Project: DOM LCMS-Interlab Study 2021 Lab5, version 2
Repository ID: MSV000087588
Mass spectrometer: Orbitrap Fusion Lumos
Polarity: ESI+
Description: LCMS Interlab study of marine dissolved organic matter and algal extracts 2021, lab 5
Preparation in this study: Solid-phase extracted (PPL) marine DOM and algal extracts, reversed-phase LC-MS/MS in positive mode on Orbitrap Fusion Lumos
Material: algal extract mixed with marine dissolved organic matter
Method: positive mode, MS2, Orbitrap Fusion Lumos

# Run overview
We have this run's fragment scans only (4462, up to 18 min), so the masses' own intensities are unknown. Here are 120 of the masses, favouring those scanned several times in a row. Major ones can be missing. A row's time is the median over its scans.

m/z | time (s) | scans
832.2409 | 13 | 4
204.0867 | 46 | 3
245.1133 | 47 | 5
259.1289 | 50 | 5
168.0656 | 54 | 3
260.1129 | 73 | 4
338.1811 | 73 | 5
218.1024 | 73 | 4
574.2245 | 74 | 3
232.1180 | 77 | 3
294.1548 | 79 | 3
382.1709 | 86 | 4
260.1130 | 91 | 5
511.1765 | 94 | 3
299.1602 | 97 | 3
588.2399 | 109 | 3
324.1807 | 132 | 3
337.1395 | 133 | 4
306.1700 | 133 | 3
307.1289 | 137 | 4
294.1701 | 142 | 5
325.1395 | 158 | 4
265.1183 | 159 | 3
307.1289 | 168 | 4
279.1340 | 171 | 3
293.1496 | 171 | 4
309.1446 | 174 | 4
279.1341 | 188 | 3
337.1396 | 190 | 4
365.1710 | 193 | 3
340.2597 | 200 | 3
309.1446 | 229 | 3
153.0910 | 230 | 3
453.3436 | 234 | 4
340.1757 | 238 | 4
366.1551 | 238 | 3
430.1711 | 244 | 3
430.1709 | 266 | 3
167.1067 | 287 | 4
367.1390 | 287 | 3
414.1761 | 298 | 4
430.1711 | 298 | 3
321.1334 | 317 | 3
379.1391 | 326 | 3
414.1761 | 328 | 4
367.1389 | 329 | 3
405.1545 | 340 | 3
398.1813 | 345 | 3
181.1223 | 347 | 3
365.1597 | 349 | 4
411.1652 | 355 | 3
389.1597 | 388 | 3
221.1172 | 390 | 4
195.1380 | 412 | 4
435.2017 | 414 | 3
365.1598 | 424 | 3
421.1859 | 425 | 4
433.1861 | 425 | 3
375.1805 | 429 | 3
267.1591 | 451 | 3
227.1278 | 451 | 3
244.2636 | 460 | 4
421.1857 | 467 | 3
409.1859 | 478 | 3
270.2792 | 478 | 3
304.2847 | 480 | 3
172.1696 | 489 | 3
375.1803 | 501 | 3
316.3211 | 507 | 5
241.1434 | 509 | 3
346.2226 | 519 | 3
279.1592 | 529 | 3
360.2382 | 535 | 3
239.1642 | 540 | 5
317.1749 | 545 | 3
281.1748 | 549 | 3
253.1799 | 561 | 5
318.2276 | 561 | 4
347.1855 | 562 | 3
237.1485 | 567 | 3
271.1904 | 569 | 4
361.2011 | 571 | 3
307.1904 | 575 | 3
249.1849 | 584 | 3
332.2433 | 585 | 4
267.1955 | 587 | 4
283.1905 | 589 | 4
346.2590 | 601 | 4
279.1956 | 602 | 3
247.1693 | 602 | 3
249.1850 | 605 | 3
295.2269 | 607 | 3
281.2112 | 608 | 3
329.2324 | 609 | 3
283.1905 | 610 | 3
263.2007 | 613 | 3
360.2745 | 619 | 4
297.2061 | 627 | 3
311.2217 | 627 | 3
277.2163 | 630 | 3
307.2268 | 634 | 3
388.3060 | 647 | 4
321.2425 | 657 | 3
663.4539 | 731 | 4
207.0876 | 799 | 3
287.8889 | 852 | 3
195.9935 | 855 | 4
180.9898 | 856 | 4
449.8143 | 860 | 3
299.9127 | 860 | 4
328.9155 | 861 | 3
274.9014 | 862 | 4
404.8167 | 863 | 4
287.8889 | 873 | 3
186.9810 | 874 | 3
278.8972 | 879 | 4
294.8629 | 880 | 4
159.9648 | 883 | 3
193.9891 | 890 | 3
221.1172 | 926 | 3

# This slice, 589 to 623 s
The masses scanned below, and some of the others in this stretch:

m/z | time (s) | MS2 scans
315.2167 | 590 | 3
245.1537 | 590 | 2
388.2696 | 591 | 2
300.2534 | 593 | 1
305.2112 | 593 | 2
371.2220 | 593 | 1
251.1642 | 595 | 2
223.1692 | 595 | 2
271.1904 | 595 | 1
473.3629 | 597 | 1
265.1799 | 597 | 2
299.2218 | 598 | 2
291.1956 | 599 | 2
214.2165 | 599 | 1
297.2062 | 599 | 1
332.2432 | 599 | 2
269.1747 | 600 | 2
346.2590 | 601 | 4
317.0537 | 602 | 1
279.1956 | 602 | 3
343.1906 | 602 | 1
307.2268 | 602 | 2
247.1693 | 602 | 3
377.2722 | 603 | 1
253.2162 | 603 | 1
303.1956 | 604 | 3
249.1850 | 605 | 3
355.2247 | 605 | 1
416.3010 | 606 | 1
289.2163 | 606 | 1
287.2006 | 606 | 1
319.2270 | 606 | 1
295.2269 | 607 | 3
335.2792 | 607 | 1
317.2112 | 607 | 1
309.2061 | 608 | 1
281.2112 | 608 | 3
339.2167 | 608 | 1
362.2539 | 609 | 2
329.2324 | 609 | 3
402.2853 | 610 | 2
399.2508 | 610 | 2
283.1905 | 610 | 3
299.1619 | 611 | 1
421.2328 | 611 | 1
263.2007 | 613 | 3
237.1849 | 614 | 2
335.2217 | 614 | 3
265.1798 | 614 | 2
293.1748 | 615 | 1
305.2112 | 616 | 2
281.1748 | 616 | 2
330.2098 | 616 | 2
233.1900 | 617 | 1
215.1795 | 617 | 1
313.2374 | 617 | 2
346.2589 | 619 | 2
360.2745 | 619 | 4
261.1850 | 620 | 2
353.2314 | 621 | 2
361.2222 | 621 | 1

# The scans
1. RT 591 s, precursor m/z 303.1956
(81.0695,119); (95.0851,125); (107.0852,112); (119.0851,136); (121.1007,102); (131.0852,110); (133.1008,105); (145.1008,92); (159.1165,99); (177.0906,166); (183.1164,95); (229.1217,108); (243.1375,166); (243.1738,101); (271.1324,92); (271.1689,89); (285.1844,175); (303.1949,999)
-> Ion formula C19H27O3+; adduct and structure open.
Peak assignments:
  81.0695 = C6H9+
  95.0851 = C7H11+
  107.0852 = C8H11+
  119.0851 = C9H11+
  121.1007 = C9H13+
  131.0852 = C10H11+
  133.1008 = C10H13+
  145.1008 = C11H13+
  159.1165 = C12H15+
  177.0906 = C11H13O2+
  183.1164 = C14H15+
  229.1217 = C15H17O2+ loss of C4H10O
  243.1375 = C16H19O2+ loss of C3H8O
  243.1738 = C17H23O+ loss of C2H4O2
  271.1689 = C18H23O2+ loss of CH4O
  285.1844 = C19H25O2+ loss of H2O
  303.1949 = precursor

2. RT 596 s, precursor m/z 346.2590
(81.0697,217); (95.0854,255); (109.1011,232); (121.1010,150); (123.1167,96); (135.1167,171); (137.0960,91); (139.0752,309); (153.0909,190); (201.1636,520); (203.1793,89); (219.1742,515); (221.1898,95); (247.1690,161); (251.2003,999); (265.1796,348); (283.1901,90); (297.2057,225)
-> Ion formula C18H36NO5+; adduct and structure open.
Peak assignments:
  81.0697 = C6H9+
  95.0854 = C7H11+
  109.1011 = C8H13+
  121.1010 = C9H13+
  123.1167 = C9H15+
  135.1167 = C10H15+
  137.0960 = C9H13O+
  139.0752 = C8H11O2+
  153.0909 = C9H13O2+
  201.1636 = C15H21+
  203.1793 = C15H23+
  219.1742 = C15H23O+
  221.1898 = C15H25O+
  247.1690 = C16H23O2+
  251.2003 = C16H27O2+
  265.1796 = C16H25O3+
  283.1901 = C16H27O4+
  297.2057 = C17H29O4+

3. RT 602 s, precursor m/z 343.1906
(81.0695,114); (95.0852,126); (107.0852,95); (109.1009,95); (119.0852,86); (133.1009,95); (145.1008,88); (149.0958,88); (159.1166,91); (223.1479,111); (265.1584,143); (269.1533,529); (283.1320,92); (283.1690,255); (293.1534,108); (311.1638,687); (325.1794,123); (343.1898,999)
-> Ion formula C21H27O4+; adduct and structure open.
Peak assignments:
  81.0695 = C6H9+
  95.0852 = C7H11+
  107.0852 = C8H11+
  109.1009 = C8H13+
  119.0852 = C9H11+
  133.1009 = C10H13+
  145.1008 = C11H13+
  149.0958 = C10H13O+
  159.1166 = C12H15+
  223.1479 = C17H19+
  265.1584 = C19H21O+ loss of C2H6O3
  269.1533 = C18H21O2+ loss of C3H6O2
  283.1320 = C18H19O3+ loss of C3H8O
  283.1690 = C19H23O2+ loss of C2H4O2
  293.1534 = C20H21O2+
  311.1638 = C20H23O3+ loss of CH4O
  325.1794 = C21H25O3+ loss of H2O
  343.1898 = precursor

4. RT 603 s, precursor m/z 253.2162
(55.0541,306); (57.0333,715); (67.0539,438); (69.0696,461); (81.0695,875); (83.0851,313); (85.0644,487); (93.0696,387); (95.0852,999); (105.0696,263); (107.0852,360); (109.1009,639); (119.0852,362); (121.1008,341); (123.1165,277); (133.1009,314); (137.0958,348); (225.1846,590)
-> Ion formula C16H29O2+; adduct and structure open.
Peak assignments:
  55.0541 = C4H7+
  57.0333 = C3H5O+
  67.0539 = C5H7+
  69.0696 = C5H9+
  81.0695 = C6H9+
  83.0851 = C6H11+
  85.0644 = C5H9O+
  93.0696 = C7H9+
  95.0852 = C7H11+
  105.0696 = C8H9+
  107.0852 = C8H11+
  109.1009 = C8H13+
  119.0852 = C9H11+
  121.1008 = C9H13+
  123.1165 = C9H15+
  133.1009 = C10H13+
  137.0958 = C9H13O+
  225.1846 = C14H25O2+ loss of C2H4

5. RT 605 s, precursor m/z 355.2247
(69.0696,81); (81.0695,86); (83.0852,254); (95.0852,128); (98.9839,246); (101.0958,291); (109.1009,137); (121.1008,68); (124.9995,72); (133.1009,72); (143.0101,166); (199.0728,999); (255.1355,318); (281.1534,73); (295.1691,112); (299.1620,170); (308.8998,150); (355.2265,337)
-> Ion formula probably C23H31O3+.

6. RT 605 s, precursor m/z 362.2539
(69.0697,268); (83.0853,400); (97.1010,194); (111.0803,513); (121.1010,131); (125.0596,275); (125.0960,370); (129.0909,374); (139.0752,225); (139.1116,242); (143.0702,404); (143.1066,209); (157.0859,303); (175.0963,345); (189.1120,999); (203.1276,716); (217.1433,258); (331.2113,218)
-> Ion formula C18H36NO6+; adduct and structure open.
Peak assignments:
  69.0697 = C5H9+
  83.0853 = C6H11+
  97.1010 = C7H13+
  111.0803 = C7H11O+
  121.1010 = C9H13+
  125.0596 = C7H9O2+
  125.0960 = C8H13O+
  129.0909 = C7H13O2+
  139.0752 = C8H11O2+
  139.1116 = C9H15O+
  143.0702 = C7H11O3+
  143.1066 = C8H15O2+
  157.0859 = C8H13O3+
  175.0963 = C8H15O4+
  189.1120 = C9H17O4+
  203.1276 = C10H19O4+
  217.1433 = C11H21O4+
  331.2113 = C17H31O6+ loss of CH5N

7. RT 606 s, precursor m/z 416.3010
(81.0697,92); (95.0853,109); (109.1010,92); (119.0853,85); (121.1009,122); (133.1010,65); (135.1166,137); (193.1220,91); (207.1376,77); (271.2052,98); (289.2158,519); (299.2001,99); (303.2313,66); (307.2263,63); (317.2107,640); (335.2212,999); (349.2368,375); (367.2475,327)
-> C22H42NO6+; most likely C22H38O6 as [M+NH4]+. No structure assigned.
Peak assignments:
  81.0697 = C6H9+
  95.0853 = C7H11+
  109.1010 = C8H13+
  119.0853 = C9H11+
  121.1009 = C9H13+
  133.1010 = C10H13+
  135.1166 = C10H15+
  193.1220 = C12H17O2+
  207.1376 = C13H19O2+
  271.2052 = C19H27O+
  289.2158 = C19H29O2+
  299.2001 = C20H27O2+
  303.2313 = C20H31O2+
  307.2263 = C19H31O3+
  317.2107 = C20H29O3+
  335.2212 = C20H31O4+
  349.2368 = C21H33O4+
  367.2475 = C21H35O5+

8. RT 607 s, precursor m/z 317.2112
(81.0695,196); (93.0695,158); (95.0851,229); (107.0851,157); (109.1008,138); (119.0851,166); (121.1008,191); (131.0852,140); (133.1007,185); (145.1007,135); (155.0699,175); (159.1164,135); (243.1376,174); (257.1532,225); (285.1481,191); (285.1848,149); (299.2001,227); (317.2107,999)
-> Ion formula C20H29O3+; adduct and structure open.
Peak assignments:
  81.0695 = C6H9+
  93.0695 = C7H9+
  95.0851 = C7H11+
  107.0851 = C8H11+
  109.1008 = C8H13+
  119.0851 = C9H11+
  121.1008 = C9H13+
  131.0852 = C10H11+
  133.1007 = C10H13+
  145.1007 = C11H13+
  155.0699 = C8H11O3+
  159.1164 = C12H15+
  243.1376 = C16H19O2+ loss of C4H10O
  257.1532 = C17H21O2+ loss of C3H8O
  285.1848 = C19H25O2+ loss of CH4O
  299.2001 = C20H27O2+ loss of H2O
  317.2107 = precursor

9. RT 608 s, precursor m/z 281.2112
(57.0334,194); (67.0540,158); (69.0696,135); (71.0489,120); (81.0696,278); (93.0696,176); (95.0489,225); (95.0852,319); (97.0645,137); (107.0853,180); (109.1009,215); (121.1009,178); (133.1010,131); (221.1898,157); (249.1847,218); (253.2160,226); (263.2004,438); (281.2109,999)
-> Ion formula C17H29O3+; adduct and structure open.
Peak assignments:
  57.0334 = C3H5O+
  67.0540 = C5H7+
  69.0696 = C5H9+
  71.0489 = C4H7O+
  81.0696 = C6H9+
  93.0696 = C7H9+
  95.0489 = C6H7O+
  95.0852 = C7H11+
  97.0645 = C6H9O+
  107.0853 = C8H11+
  109.1009 = C8H13+
  121.1009 = C9H13+
  133.1010 = C10H13+
  221.1898 = C15H25O+ loss of C2H4O2
  249.1847 = C16H25O2+ loss of CH4O
  253.2160 = C16H29O2+ loss of CO
  263.2004 = C17H27O2+ loss of H2O
  281.2109 = precursor

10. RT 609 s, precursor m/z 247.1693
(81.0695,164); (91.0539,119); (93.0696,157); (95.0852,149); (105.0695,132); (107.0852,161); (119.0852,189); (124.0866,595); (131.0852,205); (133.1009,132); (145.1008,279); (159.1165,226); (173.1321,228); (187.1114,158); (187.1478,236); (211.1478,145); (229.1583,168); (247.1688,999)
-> Ion formula C16H23O2+; adduct and structure open.
Peak assignments:
  81.0695 = C6H9+
  91.0539 = C7H7+
  93.0696 = C7H9+
  95.0852 = C7H11+
  105.0695 = C8H9+
  107.0852 = C8H11+
  119.0852 = C9H11+
  131.0852 = C10H11+
  133.1009 = C10H13+
  145.1008 = C11H13+
  159.1165 = C12H15+ loss of C4H8O2
  173.1321 = C13H17+ loss of C3H6O2
  187.1114 = C13H15O+ loss of C3H8O
  187.1478 = C14H19+ loss of C2H4O2
  211.1478 = C16H19+ loss of 2 H2O
  229.1583 = C16H21O+ loss of H2O
  247.1688 = precursor

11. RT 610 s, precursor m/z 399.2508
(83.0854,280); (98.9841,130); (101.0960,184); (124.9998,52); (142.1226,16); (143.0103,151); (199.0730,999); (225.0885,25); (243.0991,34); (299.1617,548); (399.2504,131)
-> Putatively Tri(butoxyethyl)phosphate (C18H39O7P, [M+H]+): CCCCOCCOP(=O)(OCCOCCCC)OCCOCCCC.
Peak assignments:
  83.0854 = C6H11+
  98.9841 = H4O4P+
  101.0960 = C6H13O+
  124.9998 = C2H6O4P+
  143.0103 = C2H8O5P+
  199.0730 = C6H16O5P+
  225.0885 = C8H18O5P+
  243.0991 = C8H20O6P+
  299.1617 = C12H28O6P+
  399.2504 = precursor

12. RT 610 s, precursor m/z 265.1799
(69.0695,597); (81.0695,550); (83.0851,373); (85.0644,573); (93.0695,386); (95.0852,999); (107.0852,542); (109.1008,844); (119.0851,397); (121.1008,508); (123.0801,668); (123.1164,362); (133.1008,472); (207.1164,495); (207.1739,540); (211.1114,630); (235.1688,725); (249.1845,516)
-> Ion formula C16H25O3+; adduct and structure open.
Peak assignments:
  69.0695 = C5H9+
  81.0695 = C6H9+
  83.0851 = C6H11+
  85.0644 = C5H9O+
  93.0695 = C7H9+
  95.0852 = C7H11+
  107.0852 = C8H11+
  109.1008 = C8H13+
  119.0851 = C9H11+
  121.1008 = C9H13+
  123.0801 = C8H11O+
  123.1164 = C9H15+
  133.1008 = C10H13+
  207.1739 = C14H23O+ loss of C2H2O2
  235.1688 = C15H23O2+ loss of CH2O

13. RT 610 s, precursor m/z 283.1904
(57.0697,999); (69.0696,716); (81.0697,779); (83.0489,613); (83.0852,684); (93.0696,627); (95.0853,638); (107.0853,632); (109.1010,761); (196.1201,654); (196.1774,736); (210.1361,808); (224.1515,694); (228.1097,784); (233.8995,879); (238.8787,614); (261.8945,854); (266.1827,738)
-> Ion formula C16H27O4+; adduct and structure open. Much of the strong signal is not assigned to this ion.

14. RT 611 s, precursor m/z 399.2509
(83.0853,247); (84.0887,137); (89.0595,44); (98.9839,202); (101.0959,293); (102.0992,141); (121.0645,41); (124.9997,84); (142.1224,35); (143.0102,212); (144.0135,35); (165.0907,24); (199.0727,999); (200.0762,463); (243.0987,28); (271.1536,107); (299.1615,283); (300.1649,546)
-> [M+H]+ of C18H39O7P, probably Tri(butoxyethyl)phosphate, CCCCOCCOP(=O)(OCCOCCCC)OCCOCCCC.
Peak assignments:
  83.0853 = C6H11+
  89.0595 = C4H9O2+
  98.9839 = H4O4P+
  101.0959 = C6H13O+
  121.0645 = C8H9O+
  124.9997 = C2H6O4P+
  143.0102 = C2H8O5P+
  199.0727 = C6H16O5P+
  299.1615 = C12H28O6P+
Chance of each structure for C18H39O7P [M+H]+:
  Tri(butoxyethyl)phosphate, CCCCOCCOP(=O)(OCCOCCCC)OCCOCCCC: 0.87
  tris[2-(2-methylpropoxy)ethyl] phosphate, CC(C)COCCOP(=O)(OCCOCC(C)C)OCCOCC(C)C: 0.03
  not listed: 0.10

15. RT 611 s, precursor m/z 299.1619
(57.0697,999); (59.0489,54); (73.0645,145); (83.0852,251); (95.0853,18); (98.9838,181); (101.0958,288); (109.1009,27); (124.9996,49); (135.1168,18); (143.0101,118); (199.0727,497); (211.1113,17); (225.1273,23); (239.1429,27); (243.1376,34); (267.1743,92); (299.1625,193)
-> Level 3: C12H27O6P | [M+H]+ | Bis(2-butoxyethyl) hydrogen phosphate or isomer | CCCCOCCOP(=O)(O)OCCOCCCC.
Peak assignments:
  57.0697 = C4H9+
  59.0489 = C3H7O+
  83.0852 = C6H11+
  98.9838 = H4O4P+
  101.0958 = C6H13O+
  143.0101 = C2H8O5P+
  199.0727 = C6H16O5P+
  299.1625 = precursor

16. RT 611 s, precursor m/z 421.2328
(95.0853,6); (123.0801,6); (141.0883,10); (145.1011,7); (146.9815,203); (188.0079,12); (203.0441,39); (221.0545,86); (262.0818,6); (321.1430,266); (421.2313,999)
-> Elutes with scan 11, and the two masses fit one molecule, C18H39O7P, as [M+H]+ there and [M+Na]+ here. The ion is then C18H39NaO7P+.
Peak assignments:
  146.9815 = C2H5NaO4P+
  203.0441 = C6H13NaO4P+
  221.0545 = C6H15NaO5P+
  321.1430 = C12H27NaO6P+
  421.2313 = precursor
Chance of each structure for C18H39O7P [M+Na]+:
  Tri(butoxyethyl)phosphate, CCCCOCCOP(=O)(OCCOCCCC)OCCOCCCC: 0.17
  not listed: 0.83

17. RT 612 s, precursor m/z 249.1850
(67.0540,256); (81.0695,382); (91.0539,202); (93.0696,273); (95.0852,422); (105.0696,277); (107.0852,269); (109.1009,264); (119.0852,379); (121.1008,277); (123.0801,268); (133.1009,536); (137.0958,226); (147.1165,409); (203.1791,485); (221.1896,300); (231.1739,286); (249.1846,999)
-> Ion formula C16H25O2+; adduct and structure open.
Peak assignments:
  67.0540 = C5H7+
  81.0695 = C6H9+
  91.0539 = C7H7+
  93.0696 = C7H9+
  95.0852 = C7H11+
  105.0696 = C8H9+
  107.0852 = C8H11+
  109.1009 = C8H13+
  119.0852 = C9H11+
  121.1008 = C9H13+
  123.0801 = C8H11O+
  133.1009 = C10H13+
  137.0958 = C9H13O+
  147.1165 = C11H15+
  203.1791 = C15H23+ loss of CH2O2
  221.1896 = C15H25O+ loss of CO
  231.1739 = C16H23O+ loss of H2O
  249.1846 = precursor

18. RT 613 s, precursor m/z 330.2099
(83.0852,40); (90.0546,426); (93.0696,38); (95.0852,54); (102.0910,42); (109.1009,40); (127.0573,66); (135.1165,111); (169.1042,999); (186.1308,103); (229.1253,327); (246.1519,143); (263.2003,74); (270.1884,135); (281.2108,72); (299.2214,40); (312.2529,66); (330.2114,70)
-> C17H32NO3S+; most likely C17H31NO3S as [M+H]+. No structure assigned.
Peak assignments:
  90.0546 = C3H8NO2+
  95.0852 = C7H11+
  102.0910 = C5H12NO+
  109.1009 = C8H13+
  127.0573 = C7H11S+
  135.1165 = C10H15+
  169.1042 = C10H17S+
  186.1308 = C10H20NS+
  229.1253 = C12H21O2S+
  246.1519 = C12H24NO2S+ loss of C5H8O
  263.2003 = C17H27O2+
  270.1884 = C15H28NOS+ loss of C2H4O2
  281.2108 = C17H29O3+ loss of H3NS
  330.2114 = precursor

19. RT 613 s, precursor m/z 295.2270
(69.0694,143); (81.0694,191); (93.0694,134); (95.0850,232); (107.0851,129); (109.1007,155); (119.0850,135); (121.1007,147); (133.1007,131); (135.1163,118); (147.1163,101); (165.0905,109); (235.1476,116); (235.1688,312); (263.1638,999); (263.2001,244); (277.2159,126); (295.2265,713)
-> Ion formula C18H31O3+; adduct and structure open.
Peak assignments:
  69.0694 = C5H9+
  81.0694 = C6H9+
  93.0694 = C7H9+
  95.0850 = C7H11+
  107.0851 = C8H11+
  109.1007 = C8H13+
  119.0850 = C9H11+
  121.1007 = C9H13+
  133.1007 = C10H13+
  135.1163 = C10H15+
  147.1163 = C11H15+
  165.0905 = C10H13O2+
  235.1688 = C15H23O2+ loss of C3H8O
  263.2001 = C17H27O2+ loss of CH4O
  277.2159 = C18H29O2+ loss of H2O
  295.2265 = precursor

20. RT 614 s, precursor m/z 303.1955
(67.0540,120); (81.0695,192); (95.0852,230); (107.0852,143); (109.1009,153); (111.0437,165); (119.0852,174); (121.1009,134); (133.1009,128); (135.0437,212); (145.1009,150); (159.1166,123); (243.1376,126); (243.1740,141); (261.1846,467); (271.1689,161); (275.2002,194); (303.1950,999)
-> Ion formula C19H27O3+; adduct and structure open.
Peak assignments:
  67.0540 = C5H7+
  81.0695 = C6H9+
  95.0852 = C7H11+
  107.0852 = C8H11+
  109.1009 = C8H13+
  111.0437 = C6H7O2+
  119.0852 = C9H11+
  121.1009 = C9H13+
  133.1009 = C10H13+
  135.0437 = C8H7O2+
  145.1009 = C11H13+
  159.1166 = C12H15+
  243.1376 = C16H19O2+ loss of C3H8O
  243.1740 = C17H23O+ loss of C2H4O2
  261.1846 = C17H25O2+ loss of C2H2O
  271.1689 = C18H23O2+ loss of CH4O
  275.2002 = C18H27O2+ loss of CO
  303.1950 = precursor

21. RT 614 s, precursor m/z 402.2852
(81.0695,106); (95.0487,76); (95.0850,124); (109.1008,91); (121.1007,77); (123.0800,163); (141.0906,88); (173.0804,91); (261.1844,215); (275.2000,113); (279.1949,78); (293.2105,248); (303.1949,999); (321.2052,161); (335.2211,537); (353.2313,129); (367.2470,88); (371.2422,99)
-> C21H40NO6+; most likely C21H36O6 as [M+NH4]+. No structure assigned.
Peak assignments:
  81.0695 = C6H9+
  95.0487 = C6H7O+
  95.0850 = C7H11+
  109.1008 = C8H13+
  121.1007 = C9H13+
  123.0800 = C8H11O+
  141.0906 = C8H13O2+
  173.0804 = C8H13O4+
  275.2000 = C18H27O2+
  293.2105 = C18H29O3+
  303.1949 = C19H27O3+
  321.2052 = C19H29O4+
  335.2211 = C20H31O4+
  353.2313 = C20H33O5+
  367.2470 = C21H35O5+ loss of H2O + NH3
  371.2422 = C20H35O6+ loss of CH5N

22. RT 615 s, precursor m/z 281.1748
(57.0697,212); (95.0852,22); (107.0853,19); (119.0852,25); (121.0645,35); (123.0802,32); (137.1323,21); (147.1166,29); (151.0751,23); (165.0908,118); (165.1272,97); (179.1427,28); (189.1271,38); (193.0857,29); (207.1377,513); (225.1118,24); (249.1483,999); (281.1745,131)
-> Level 3: related to the [M+H]+ ion of Methyl jasmonate, CCC=CCC1C(=O)CCC1CC(=O)OC, with +C3H4O (+56.0262 Da). Likely C16H24O4, observed as [M+H]+. The scaffold is a hypothesis.
Peak assignments:
  57.0697 = C4H9+
  95.0852 = C7H11+
  107.0853 = C8H11+
  119.0852 = C9H11+
  123.0802 = C8H11O+
  147.1166 = C11H15+
  151.0751 = C9H11O2+
  165.0908 = C10H13O2+
  165.1272 = C11H17O+
  179.1427 = C12H19O+
  189.1271 = C13H17O+ loss of C3H8O3
  193.0857 = C11H13O3+ loss of C5H12O
  207.1377 = C13H19O2+ loss of C3H6O2
  225.1118 = C12H17O4+ loss of C4H8
  249.1483 = C15H21O3+ loss of CH4O
  281.1745 = precursor

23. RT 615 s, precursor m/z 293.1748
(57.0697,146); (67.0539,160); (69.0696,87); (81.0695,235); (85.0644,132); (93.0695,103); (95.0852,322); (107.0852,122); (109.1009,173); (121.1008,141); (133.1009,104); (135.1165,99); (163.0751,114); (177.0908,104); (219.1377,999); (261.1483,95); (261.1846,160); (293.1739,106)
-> Ion formula C17H25O4+; adduct and structure open.
Peak assignments:
  57.0697 = C4H9+
  67.0539 = C5H7+
  69.0696 = C5H9+
  81.0695 = C6H9+
  85.0644 = C5H9O+
  93.0695 = C7H9+
  95.0852 = C7H11+
  107.0852 = C8H11+
  109.1009 = C8H13+
  121.1008 = C9H13+
  133.1009 = C10H13+
  135.1165 = C10H15+
  163.0751 = C10H11O2+
  177.0908 = C11H13O2+
  219.1377 = C14H19O2+ loss of C3H6O2
  261.1483 = C16H21O3+ loss of CH4O
  293.1739 = precursor

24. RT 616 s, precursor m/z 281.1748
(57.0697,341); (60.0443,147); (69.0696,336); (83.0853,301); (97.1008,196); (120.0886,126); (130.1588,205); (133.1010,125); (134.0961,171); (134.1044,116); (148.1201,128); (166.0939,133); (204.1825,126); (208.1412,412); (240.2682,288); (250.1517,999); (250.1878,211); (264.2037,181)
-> Ion formula probably C16H25O4+. Much of the strong signal is not assigned to this ion.

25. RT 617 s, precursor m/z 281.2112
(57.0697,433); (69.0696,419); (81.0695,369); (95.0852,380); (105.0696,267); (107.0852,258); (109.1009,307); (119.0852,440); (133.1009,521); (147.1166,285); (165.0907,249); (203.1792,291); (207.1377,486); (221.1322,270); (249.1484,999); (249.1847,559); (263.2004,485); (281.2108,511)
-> Ion formula C17H29O3+; adduct and structure open.
Peak assignments:
  57.0697 = C4H9+
  69.0696 = C5H9+
  81.0695 = C6H9+
  95.0852 = C7H11+
  105.0696 = C8H9+
  107.0852 = C8H11+
  109.1009 = C8H13+
  119.0852 = C9H11+
  133.1009 = C10H13+
  147.1166 = C11H15+
  165.0907 = C10H13O2+
  203.1792 = C15H23+ loss of C2H6O3
  207.1377 = C13H19O2+ loss of C4H10O
  249.1847 = C16H25O2+ loss of CH4O
  263.2004 = C17H27O2+ loss of H2O
  281.2108 = precursor

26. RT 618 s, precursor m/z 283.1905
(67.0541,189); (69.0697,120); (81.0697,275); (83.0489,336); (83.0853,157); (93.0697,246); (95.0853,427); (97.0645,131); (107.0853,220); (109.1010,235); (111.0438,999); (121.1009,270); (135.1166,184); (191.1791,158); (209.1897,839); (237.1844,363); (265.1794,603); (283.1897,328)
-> Ion formula C16H27O4+; adduct and structure open.
Peak assignments:
  67.0541 = C5H7+
  69.0697 = C5H9+
  81.0697 = C6H9+
  83.0489 = C5H7O+
  83.0853 = C6H11+
  93.0697 = C7H9+
  95.0853 = C7H11+
  97.0645 = C6H9O+
  107.0853 = C8H11+
  109.1010 = C8H13+
  111.0438 = C6H7O2+
  121.1009 = C9H13+
  135.1166 = C10H15+
  191.1791 = C14H23+ loss of C2H4O4
  209.1897 = C14H25O+ loss of C2H2O3
  237.1844 = C15H25O2+ loss of CH2O2
  265.1794 = C16H25O3+ loss of H2O
  283.1897 = precursor

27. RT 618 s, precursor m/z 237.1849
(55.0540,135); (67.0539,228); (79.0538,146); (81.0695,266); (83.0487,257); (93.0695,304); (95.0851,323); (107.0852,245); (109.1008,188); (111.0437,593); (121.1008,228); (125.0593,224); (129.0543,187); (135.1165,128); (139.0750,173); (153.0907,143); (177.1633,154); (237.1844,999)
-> Ion formula C15H25O2+; adduct and structure open.
Peak assignments:
  55.0540 = C4H7+
  67.0539 = C5H7+
  79.0538 = C6H7+
  81.0695 = C6H9+
  83.0487 = C5H7O+
  93.0695 = C7H9+
  95.0851 = C7H11+
  107.0852 = C8H11+
  109.1008 = C8H13+
  111.0437 = C6H7O2+
  121.1008 = C9H13+
  125.0593 = C7H9O2+
  135.1165 = C10H15+
  139.0750 = C8H11O2+ loss of C7H14
  153.0907 = C9H13O2+ loss of C6H12
  177.1633 = C13H21+ loss of C2H4O2
  237.1844 = precursor

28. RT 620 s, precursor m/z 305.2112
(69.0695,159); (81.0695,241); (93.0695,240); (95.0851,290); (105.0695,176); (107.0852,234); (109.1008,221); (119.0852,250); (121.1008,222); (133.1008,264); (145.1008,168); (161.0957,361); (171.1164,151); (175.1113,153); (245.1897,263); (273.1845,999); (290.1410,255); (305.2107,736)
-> Ion formula C19H29O3+; adduct and structure open.
Peak assignments:
  69.0695 = C5H9+
  81.0695 = C6H9+
  93.0695 = C7H9+
  95.0851 = C7H11+
  105.0695 = C8H9+
  107.0852 = C8H11+
  109.1008 = C8H13+
  119.0852 = C9H11+
  121.1008 = C9H13+
  133.1008 = C10H13+
  145.1008 = C11H13+
  161.0957 = C11H13O+
  171.1164 = C13H15+
  175.1113 = C12H15O+
  245.1897 = C17H25O+ loss of C2H4O2
  273.1845 = C18H25O2+ loss of CH4O
  305.2107 = precursor
Chance of each structure for C19H28O3 [M+H]+:
  CCC=CC=C1C(=O)C=CC1CCCCCCCC(=O)OC: 0.20
  not listed: 0.80

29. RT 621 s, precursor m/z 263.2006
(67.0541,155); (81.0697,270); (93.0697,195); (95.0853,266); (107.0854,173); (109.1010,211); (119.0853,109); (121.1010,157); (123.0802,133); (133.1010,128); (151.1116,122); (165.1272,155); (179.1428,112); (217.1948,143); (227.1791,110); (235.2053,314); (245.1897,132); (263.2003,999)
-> Ion formula C17H27O2+; adduct and structure open.
Peak assignments:
  67.0541 = C5H7+
  81.0697 = C6H9+
  93.0697 = C7H9+
  95.0853 = C7H11+
  107.0854 = C8H11+
  109.1010 = C8H13+
  119.0853 = C9H11+
  121.1010 = C9H13+
  123.0802 = C8H11O+
  133.1010 = C10H13+
  151.1116 = C10H15O+
  165.1272 = C11H17O+ loss of C6H10O
  179.1428 = C12H19O+ loss of C5H8O
  217.1948 = C16H25+ loss of CH2O2
  227.1791 = C17H23+ loss of 2 H2O
  235.2053 = C16H27O+ loss of CO
  245.1897 = C17H25O+ loss of H2O
  263.2003 = precursor

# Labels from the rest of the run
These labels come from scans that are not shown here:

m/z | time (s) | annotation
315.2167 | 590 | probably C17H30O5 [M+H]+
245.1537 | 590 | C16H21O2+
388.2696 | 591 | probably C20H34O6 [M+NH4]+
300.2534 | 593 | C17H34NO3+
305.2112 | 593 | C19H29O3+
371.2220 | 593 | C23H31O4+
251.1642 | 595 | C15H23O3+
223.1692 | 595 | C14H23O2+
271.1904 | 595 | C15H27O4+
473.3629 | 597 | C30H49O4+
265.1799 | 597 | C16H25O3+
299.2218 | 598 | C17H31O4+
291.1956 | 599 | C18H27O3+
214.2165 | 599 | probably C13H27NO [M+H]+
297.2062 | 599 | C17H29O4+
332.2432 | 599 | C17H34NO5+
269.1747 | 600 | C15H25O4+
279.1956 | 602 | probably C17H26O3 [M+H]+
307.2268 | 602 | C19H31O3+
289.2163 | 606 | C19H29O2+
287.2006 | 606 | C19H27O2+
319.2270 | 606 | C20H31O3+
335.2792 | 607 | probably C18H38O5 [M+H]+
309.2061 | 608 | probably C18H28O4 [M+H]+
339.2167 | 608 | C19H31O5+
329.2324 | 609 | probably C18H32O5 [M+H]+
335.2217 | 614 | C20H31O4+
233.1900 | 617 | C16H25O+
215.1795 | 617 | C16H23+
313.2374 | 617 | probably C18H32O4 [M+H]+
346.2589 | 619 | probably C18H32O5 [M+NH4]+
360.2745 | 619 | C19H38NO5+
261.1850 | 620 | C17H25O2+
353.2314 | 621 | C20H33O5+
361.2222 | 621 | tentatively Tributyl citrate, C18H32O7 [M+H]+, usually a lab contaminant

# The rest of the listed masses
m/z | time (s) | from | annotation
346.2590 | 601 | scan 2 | C18H36NO5+
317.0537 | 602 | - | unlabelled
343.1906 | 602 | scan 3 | C21H27O4+
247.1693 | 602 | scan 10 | C16H23O2+
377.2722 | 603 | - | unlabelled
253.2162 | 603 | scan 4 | C16H29O2+
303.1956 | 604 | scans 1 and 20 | C19H27O3+
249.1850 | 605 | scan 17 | C16H25O2+, in a PEG-type series, so probably a contaminant
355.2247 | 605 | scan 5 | tentatively C23H31O3+
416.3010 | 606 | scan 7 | probably C22H38O6 [M+NH4]+
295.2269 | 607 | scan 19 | C18H31O3+
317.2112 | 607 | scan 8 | C20H29O3+
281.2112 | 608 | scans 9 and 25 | C17H29O3+
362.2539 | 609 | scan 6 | C18H36NO6+
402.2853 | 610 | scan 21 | probably C21H36O6 [M+NH4]+
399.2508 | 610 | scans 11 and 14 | putatively Tri(butoxyethyl)phosphate, C18H39O7P [M+H]+, usually a lab contaminant
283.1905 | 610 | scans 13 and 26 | probably C16H27O4+ (the spectrum may be mixed)
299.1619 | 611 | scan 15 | tentatively Bis(2-butoxyethyl) hydrogen phosphate or an isomer, C12H27O6P [M+H]+, usually a lab contaminant
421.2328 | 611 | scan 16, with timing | probably [M+Na]+ of the molecule that gives 399.2508 (putatively Tri(butoxyethyl)phosphate), usually a lab contaminant
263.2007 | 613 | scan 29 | C17H27O2+
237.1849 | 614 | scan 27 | C15H25O2+
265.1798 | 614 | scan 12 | C16H25O3+
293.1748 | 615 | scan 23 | C17H25O4+
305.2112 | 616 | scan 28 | C19H29O3+
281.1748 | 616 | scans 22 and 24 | probably C16H24O4 [M+H]+
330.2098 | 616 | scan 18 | probably C17H31NO3S [M+H]+

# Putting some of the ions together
- At 610 s, 2 masses probably come from one molecule, putatively Tri(butoxyethyl)phosphate (C18H39O7P), usually a lab contaminant: 399.2508 [M+H]+ and 421.2328 [M+Na]+.